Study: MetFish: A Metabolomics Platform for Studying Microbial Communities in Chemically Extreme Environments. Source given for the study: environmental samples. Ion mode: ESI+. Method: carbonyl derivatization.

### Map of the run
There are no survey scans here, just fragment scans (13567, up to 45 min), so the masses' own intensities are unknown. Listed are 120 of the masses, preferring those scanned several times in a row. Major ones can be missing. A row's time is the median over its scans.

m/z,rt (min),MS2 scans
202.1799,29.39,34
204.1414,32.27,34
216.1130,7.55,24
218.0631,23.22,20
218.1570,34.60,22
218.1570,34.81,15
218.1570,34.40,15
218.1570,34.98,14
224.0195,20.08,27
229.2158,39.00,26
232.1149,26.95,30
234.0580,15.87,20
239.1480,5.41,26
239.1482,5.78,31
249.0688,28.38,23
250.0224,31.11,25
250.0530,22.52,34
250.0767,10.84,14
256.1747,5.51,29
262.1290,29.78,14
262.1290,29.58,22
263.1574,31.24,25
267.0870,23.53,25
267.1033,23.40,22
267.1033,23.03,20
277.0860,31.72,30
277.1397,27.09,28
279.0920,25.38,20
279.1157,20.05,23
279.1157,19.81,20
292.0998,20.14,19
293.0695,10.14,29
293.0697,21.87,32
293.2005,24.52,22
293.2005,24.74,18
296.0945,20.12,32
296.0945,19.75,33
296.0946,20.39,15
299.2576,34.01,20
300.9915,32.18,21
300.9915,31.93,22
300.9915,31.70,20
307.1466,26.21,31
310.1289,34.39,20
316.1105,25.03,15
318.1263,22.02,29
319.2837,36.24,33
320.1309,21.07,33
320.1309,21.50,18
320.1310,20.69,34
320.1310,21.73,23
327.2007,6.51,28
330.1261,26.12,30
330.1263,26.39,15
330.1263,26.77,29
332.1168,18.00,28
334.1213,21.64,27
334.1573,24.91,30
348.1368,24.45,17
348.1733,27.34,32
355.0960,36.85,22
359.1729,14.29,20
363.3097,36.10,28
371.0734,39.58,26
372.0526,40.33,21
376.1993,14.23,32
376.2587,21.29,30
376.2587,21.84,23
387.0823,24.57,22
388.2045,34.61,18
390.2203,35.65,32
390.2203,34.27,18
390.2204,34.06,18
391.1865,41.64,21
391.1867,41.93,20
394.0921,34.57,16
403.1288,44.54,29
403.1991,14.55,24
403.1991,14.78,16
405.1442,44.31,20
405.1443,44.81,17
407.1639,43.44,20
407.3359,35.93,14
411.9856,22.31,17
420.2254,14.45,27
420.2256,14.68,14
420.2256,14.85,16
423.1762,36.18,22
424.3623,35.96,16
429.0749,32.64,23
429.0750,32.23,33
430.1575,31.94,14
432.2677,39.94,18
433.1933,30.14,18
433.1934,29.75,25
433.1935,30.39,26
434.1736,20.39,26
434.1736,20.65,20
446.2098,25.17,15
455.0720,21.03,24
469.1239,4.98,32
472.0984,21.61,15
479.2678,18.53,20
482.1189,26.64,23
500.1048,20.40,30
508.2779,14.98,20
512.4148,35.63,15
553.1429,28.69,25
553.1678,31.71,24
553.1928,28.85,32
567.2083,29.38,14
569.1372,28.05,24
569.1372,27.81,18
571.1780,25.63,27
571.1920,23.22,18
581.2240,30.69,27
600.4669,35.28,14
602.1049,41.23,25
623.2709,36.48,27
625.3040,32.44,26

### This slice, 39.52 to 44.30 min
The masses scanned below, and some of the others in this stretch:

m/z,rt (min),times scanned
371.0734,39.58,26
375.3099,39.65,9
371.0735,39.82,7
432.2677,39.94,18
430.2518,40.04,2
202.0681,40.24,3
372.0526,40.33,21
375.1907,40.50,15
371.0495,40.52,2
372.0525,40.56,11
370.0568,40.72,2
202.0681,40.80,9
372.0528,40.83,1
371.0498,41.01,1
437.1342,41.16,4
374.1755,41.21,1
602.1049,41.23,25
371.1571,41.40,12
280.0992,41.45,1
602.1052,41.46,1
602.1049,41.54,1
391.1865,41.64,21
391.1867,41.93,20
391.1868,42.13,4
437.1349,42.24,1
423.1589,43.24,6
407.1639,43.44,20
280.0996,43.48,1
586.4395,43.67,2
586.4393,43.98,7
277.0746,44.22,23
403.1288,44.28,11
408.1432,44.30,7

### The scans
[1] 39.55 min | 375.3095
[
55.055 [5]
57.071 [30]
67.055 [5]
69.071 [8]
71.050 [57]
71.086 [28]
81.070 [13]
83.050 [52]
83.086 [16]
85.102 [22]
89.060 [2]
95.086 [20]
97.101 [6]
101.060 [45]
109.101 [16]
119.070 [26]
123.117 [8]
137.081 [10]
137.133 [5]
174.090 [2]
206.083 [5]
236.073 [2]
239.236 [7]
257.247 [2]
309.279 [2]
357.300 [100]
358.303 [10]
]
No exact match. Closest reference: MG 18:0 ([M+H]+ 359.3156), shifted by +15.9949 (+O). (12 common, 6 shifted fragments) That gives C21H42O5 ([M+H]+). Treat the relationship as a lead only.
Peak assignments:
357.300 = C21H41O4+ (loss of H2O)
137.133 = C10H17+
123.117 = C9H15+
119.070 = C5H11O3+
109.101 = C8H13+
101.060 = C5H9O2+
97.101 = C7H13+
95.086 = C7H11+
85.102 = C6H13+
83.086 = C6H11+
83.050 = C5H7O+
81.070 = C6H9+
71.086 = C5H11+
71.050 = C4H7O+
69.071 = C5H9+
67.055 = C5H7+
57.071 = C4H9+
55.055 = C4H7+

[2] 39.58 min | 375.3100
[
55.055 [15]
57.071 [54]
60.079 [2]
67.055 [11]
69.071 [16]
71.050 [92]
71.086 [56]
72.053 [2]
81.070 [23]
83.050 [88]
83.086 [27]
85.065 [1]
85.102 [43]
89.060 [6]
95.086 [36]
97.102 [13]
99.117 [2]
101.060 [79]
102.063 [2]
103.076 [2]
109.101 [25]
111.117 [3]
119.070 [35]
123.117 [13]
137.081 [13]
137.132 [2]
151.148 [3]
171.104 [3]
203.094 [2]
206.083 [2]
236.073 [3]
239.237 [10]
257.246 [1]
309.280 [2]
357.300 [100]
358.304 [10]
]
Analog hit: MG 16:0 | [M+H]+ | delta +44.0262 | +C2H4O. 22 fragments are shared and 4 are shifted. Ion C21H43O5+, neutral C21H42O5. The link is tentative.
Peak assignments:
357.300 = C21H41O4+ (loss of H2O)
239.237 = C16H31O+
151.148 = C11H19+
137.132 = C10H17+
123.117 = C9H15+
119.070 = C5H11O3+
111.117 = C8H15+
109.101 = C8H13+
103.076 = C5H11O2+
101.060 = C5H9O2+
99.117 = C7H15+
97.102 = C7H13+
95.086 = C7H11+
85.102 = C6H13+
85.065 = C5H9O+
83.086 = C6H11+
81.070 = C6H9+
71.086 = C5H11+
69.071 = C5H9+
67.055 = C5H7+
57.071 = C4H9+
55.055 = C4H7+

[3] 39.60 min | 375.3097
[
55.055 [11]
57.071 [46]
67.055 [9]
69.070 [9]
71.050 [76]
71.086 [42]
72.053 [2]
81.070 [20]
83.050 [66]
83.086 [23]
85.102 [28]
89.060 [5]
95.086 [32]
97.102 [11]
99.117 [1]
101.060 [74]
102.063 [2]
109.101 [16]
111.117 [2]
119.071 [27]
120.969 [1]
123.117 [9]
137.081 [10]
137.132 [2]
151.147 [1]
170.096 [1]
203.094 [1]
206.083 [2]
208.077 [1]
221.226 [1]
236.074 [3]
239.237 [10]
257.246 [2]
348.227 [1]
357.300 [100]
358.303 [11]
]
Level 3: related to MG 18:0, with +O (+15.9949 Da). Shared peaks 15, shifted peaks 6. Likely C21H42O5, observed as [M+H]+. The link is tentative.
Peak assignments:
357.300 = C21H41O4+ (loss of H2O)
151.147 = C11H19+
137.132 = C10H17+
123.117 = C9H15+
119.071 = C5H11O3+
111.117 = C8H15+
109.101 = C8H13+
101.060 = C5H9O2+
99.117 = C7H15+
97.102 = C7H13+
95.086 = C7H11+
85.102 = C6H13+
83.086 = C6H11+
83.050 = C5H7O+
81.070 = C6H9+
71.086 = C5H11+
71.050 = C4H7O+
69.070 = C5H9+
67.055 = C5H7+
57.071 = C4H9+
55.055 = C4H7+

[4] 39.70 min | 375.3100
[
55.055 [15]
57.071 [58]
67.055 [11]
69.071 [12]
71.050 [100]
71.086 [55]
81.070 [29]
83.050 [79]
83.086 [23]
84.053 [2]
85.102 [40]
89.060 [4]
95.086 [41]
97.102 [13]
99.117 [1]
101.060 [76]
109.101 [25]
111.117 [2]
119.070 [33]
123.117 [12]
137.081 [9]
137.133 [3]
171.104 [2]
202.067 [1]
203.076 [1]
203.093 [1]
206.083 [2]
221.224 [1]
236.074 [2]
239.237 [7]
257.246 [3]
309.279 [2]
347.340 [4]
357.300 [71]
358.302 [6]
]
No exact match. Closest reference: MG 18:0 ([M+H]+ 359.3156), shifted by +15.9949 (+O). 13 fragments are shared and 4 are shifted. That gives C21H42O5 ([M+H]+). The scaffold is a hypothesis.
Peak assignments:
357.300 = C21H41O4+ (loss of H2O)
137.133 = C10H17+
123.117 = C9H15+
111.117 = C8H15+
109.101 = C8H13+
101.060 = C5H9O2+
99.117 = C7H15+
97.102 = C7H13+
95.086 = C7H11+
85.102 = C6H13+
83.086 = C6H11+
83.050 = C5H7O+
81.070 = C6H9+
71.086 = C5H11+
71.050 = C4H7O+
69.071 = C5H9+
67.055 = C5H7+
57.071 = C4H9+
55.055 = C4H7+

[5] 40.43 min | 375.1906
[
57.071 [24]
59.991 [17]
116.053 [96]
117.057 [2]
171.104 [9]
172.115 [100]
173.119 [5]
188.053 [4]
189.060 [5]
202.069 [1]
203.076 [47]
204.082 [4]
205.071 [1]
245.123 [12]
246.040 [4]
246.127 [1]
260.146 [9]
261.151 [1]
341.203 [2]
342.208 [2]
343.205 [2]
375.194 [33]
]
Small ions: 57.071 C4H9+. Ranked ion formulas (unconfirmed): C24H27N2S+, score 0.10.

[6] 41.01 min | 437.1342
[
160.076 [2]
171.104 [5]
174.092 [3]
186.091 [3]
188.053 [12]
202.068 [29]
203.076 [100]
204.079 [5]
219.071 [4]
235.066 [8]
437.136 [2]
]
Ion C24H25N2O2S2+, likely [M+H]+ of C24H24N2O2S2; structure open. Confidence 0.78.
Peak assignments:
437.136 = C24H25N2O2S2+ precursor
202.068 = C12H12NS+
188.053 = C11H10NS+
Candidates for C24H24N2O2S2 [M+H]+, with the chance of each:
CN(C)c1cccc2c(SS(=O)(=O)c3cccc4c(N(C)C)cccc34)cccc12 (in silico), p=15%
other, p=85%

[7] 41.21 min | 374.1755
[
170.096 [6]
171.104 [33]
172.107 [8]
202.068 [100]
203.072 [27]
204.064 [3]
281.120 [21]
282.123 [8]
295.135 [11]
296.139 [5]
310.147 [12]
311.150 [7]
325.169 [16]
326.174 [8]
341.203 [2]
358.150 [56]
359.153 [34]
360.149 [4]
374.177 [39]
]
Ranked ion formulas (unconfirmed): C21H25FNO4+, score 0.19.

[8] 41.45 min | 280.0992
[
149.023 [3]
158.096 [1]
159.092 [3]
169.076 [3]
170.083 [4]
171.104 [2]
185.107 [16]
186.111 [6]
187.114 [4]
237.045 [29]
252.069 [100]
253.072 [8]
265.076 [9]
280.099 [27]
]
Tentatively ethyl 5-(dimethylamino)naphthalene-1-sulfonate, CCOS(=O)(=O)c1cccc2c(N(C)C)cccc12 (C14H17NO3S, [M+H]+). Confidence 0.65. Class: Naphthalenes.
Peak assignments:
280.099 = C14H18NO3S+ precursor
252.069 = C12H14NO3S+ (loss of C2H4)
170.083 = C8H12NO3+
Candidates for C14H17NO3S [M+H]+, with the chance of each:
ethyl 5-(dimethylamino)naphthalene-1-sulfonate, CCOS(=O)(=O)c1cccc2c(N(C)C)cccc12, p=65%
other, p=35%

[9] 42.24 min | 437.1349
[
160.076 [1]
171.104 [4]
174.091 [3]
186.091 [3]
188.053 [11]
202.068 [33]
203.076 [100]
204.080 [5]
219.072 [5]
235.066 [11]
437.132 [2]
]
Ion C24H25N2O2S2+, likely [M+H]+ of C24H24N2O2S2; structure open. Confidence 0.78.
Peak assignments:
437.132 = C24H25N2O2S2+ precursor
202.068 = C12H12NS+
188.053 = C11H10NS+
Candidates for C24H24N2O2S2 [M+H]+, with the chance of each:
CN(C)c1cccc2c(SS(=O)(=O)c3cccc4c(N(C)C)cccc34)cccc12 (in silico), p=15%
other, p=85%

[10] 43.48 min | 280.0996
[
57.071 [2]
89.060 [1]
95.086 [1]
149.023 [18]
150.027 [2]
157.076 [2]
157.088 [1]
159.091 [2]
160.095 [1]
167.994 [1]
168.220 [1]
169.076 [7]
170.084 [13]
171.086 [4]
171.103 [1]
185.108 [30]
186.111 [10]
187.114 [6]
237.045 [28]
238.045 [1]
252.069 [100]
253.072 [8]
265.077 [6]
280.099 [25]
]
Tentatively ethyl 5-(dimethylamino)naphthalene-1-sulfonate, CCOS(=O)(=O)c1cccc2c(N(C)C)cccc12 (C14H17NO3S, [M+H]+). Confidence 0.62. Class: Naphthalenes.
Peak assignments:
280.099 = C14H18NO3S+ precursor
252.069 = C12H14NO3S+ (loss of C2H4)
149.023 = C8H5O3+
Candidates for C14H17NO3S [M+H]+, with the chance of each:
ethyl 5-(dimethylamino)naphthalene-1-sulfonate, CCOS(=O)(=O)c1cccc2c(N(C)C)cccc12, p=62%
other, p=38%

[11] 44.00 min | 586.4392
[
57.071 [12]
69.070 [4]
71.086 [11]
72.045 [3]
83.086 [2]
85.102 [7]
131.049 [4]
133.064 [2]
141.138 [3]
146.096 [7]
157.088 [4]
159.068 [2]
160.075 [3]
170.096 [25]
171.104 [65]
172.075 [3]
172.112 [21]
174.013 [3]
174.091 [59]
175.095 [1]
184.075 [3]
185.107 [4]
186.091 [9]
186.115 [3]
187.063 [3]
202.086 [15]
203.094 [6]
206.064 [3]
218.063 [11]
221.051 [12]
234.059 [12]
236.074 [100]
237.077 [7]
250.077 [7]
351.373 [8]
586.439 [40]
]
Small ions: 85.102 C6H13+, 71.086 C5H11+, 57.071 C4H9+.

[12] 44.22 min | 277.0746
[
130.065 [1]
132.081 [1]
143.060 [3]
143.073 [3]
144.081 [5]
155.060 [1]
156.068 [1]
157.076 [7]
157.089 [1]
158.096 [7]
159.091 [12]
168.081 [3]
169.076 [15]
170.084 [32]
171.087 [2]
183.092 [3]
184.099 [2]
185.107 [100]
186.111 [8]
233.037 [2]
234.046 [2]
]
Reads as calcium adduct ion (CaC14H13N4+). Confidence 0.53.

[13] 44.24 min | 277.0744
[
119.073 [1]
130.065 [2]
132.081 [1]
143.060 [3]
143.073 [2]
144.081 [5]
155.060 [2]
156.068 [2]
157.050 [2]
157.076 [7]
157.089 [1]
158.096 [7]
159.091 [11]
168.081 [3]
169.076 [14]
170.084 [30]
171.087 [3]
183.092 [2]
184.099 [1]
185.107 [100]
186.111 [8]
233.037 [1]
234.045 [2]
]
Reads as calcium adduct ion (CaC14H13N4+). Confidence 0.53.

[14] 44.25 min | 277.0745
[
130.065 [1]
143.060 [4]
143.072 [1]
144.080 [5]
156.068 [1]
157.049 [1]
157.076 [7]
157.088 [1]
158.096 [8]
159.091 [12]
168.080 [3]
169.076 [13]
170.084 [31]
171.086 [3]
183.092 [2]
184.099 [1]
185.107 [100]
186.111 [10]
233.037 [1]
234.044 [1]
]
Reads as calcium adduct ion (CaC14H13N4+). Confidence 0.53.

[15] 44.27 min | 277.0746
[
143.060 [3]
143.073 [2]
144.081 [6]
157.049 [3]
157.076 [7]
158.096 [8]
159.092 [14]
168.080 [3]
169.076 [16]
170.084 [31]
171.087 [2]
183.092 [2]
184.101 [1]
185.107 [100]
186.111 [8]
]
Reads as calcium adduct ion (CaC14H13N4+). Confidence 0.53.

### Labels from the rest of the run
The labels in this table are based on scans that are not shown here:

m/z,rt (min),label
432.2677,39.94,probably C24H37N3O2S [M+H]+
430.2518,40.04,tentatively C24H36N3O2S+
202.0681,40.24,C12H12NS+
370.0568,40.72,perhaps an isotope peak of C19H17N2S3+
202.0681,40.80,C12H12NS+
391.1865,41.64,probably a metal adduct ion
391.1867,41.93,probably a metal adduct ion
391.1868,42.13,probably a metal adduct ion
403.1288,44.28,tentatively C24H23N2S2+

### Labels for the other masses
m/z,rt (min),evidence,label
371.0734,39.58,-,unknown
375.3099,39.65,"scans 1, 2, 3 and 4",probably C21H42O5 [M+H]+
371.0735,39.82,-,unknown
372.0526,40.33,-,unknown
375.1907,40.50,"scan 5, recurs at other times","unknown (perhaps background, or a peak's tail)"
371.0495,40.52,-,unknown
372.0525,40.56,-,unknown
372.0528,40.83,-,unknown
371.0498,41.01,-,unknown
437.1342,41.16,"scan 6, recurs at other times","probably C24H24N2O2S2 [M+H]+ (perhaps background, or a peak's tail)"
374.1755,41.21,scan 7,unknown
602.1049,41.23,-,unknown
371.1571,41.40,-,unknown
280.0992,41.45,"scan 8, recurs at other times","tentatively ethyl 5-(dimethylamino)naphthalene-1-sulfonate, C14H17NO3S [M+H]+ (perhaps background, or a peak's tail)"
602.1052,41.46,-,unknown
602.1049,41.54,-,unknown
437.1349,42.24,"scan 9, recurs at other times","probably C24H24N2O2S2 [M+H]+ (perhaps background, or a peak's tail)"
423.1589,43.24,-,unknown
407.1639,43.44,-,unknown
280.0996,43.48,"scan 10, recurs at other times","tentatively ethyl 5-(dimethylamino)naphthalene-1-sulfonate, C14H17NO3S [M+H]+ (perhaps background, or a peak's tail)"
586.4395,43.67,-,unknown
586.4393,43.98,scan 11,unknown
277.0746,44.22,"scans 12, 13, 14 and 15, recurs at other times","probably a calcium adduct ion (perhaps background, or a peak's tail)"
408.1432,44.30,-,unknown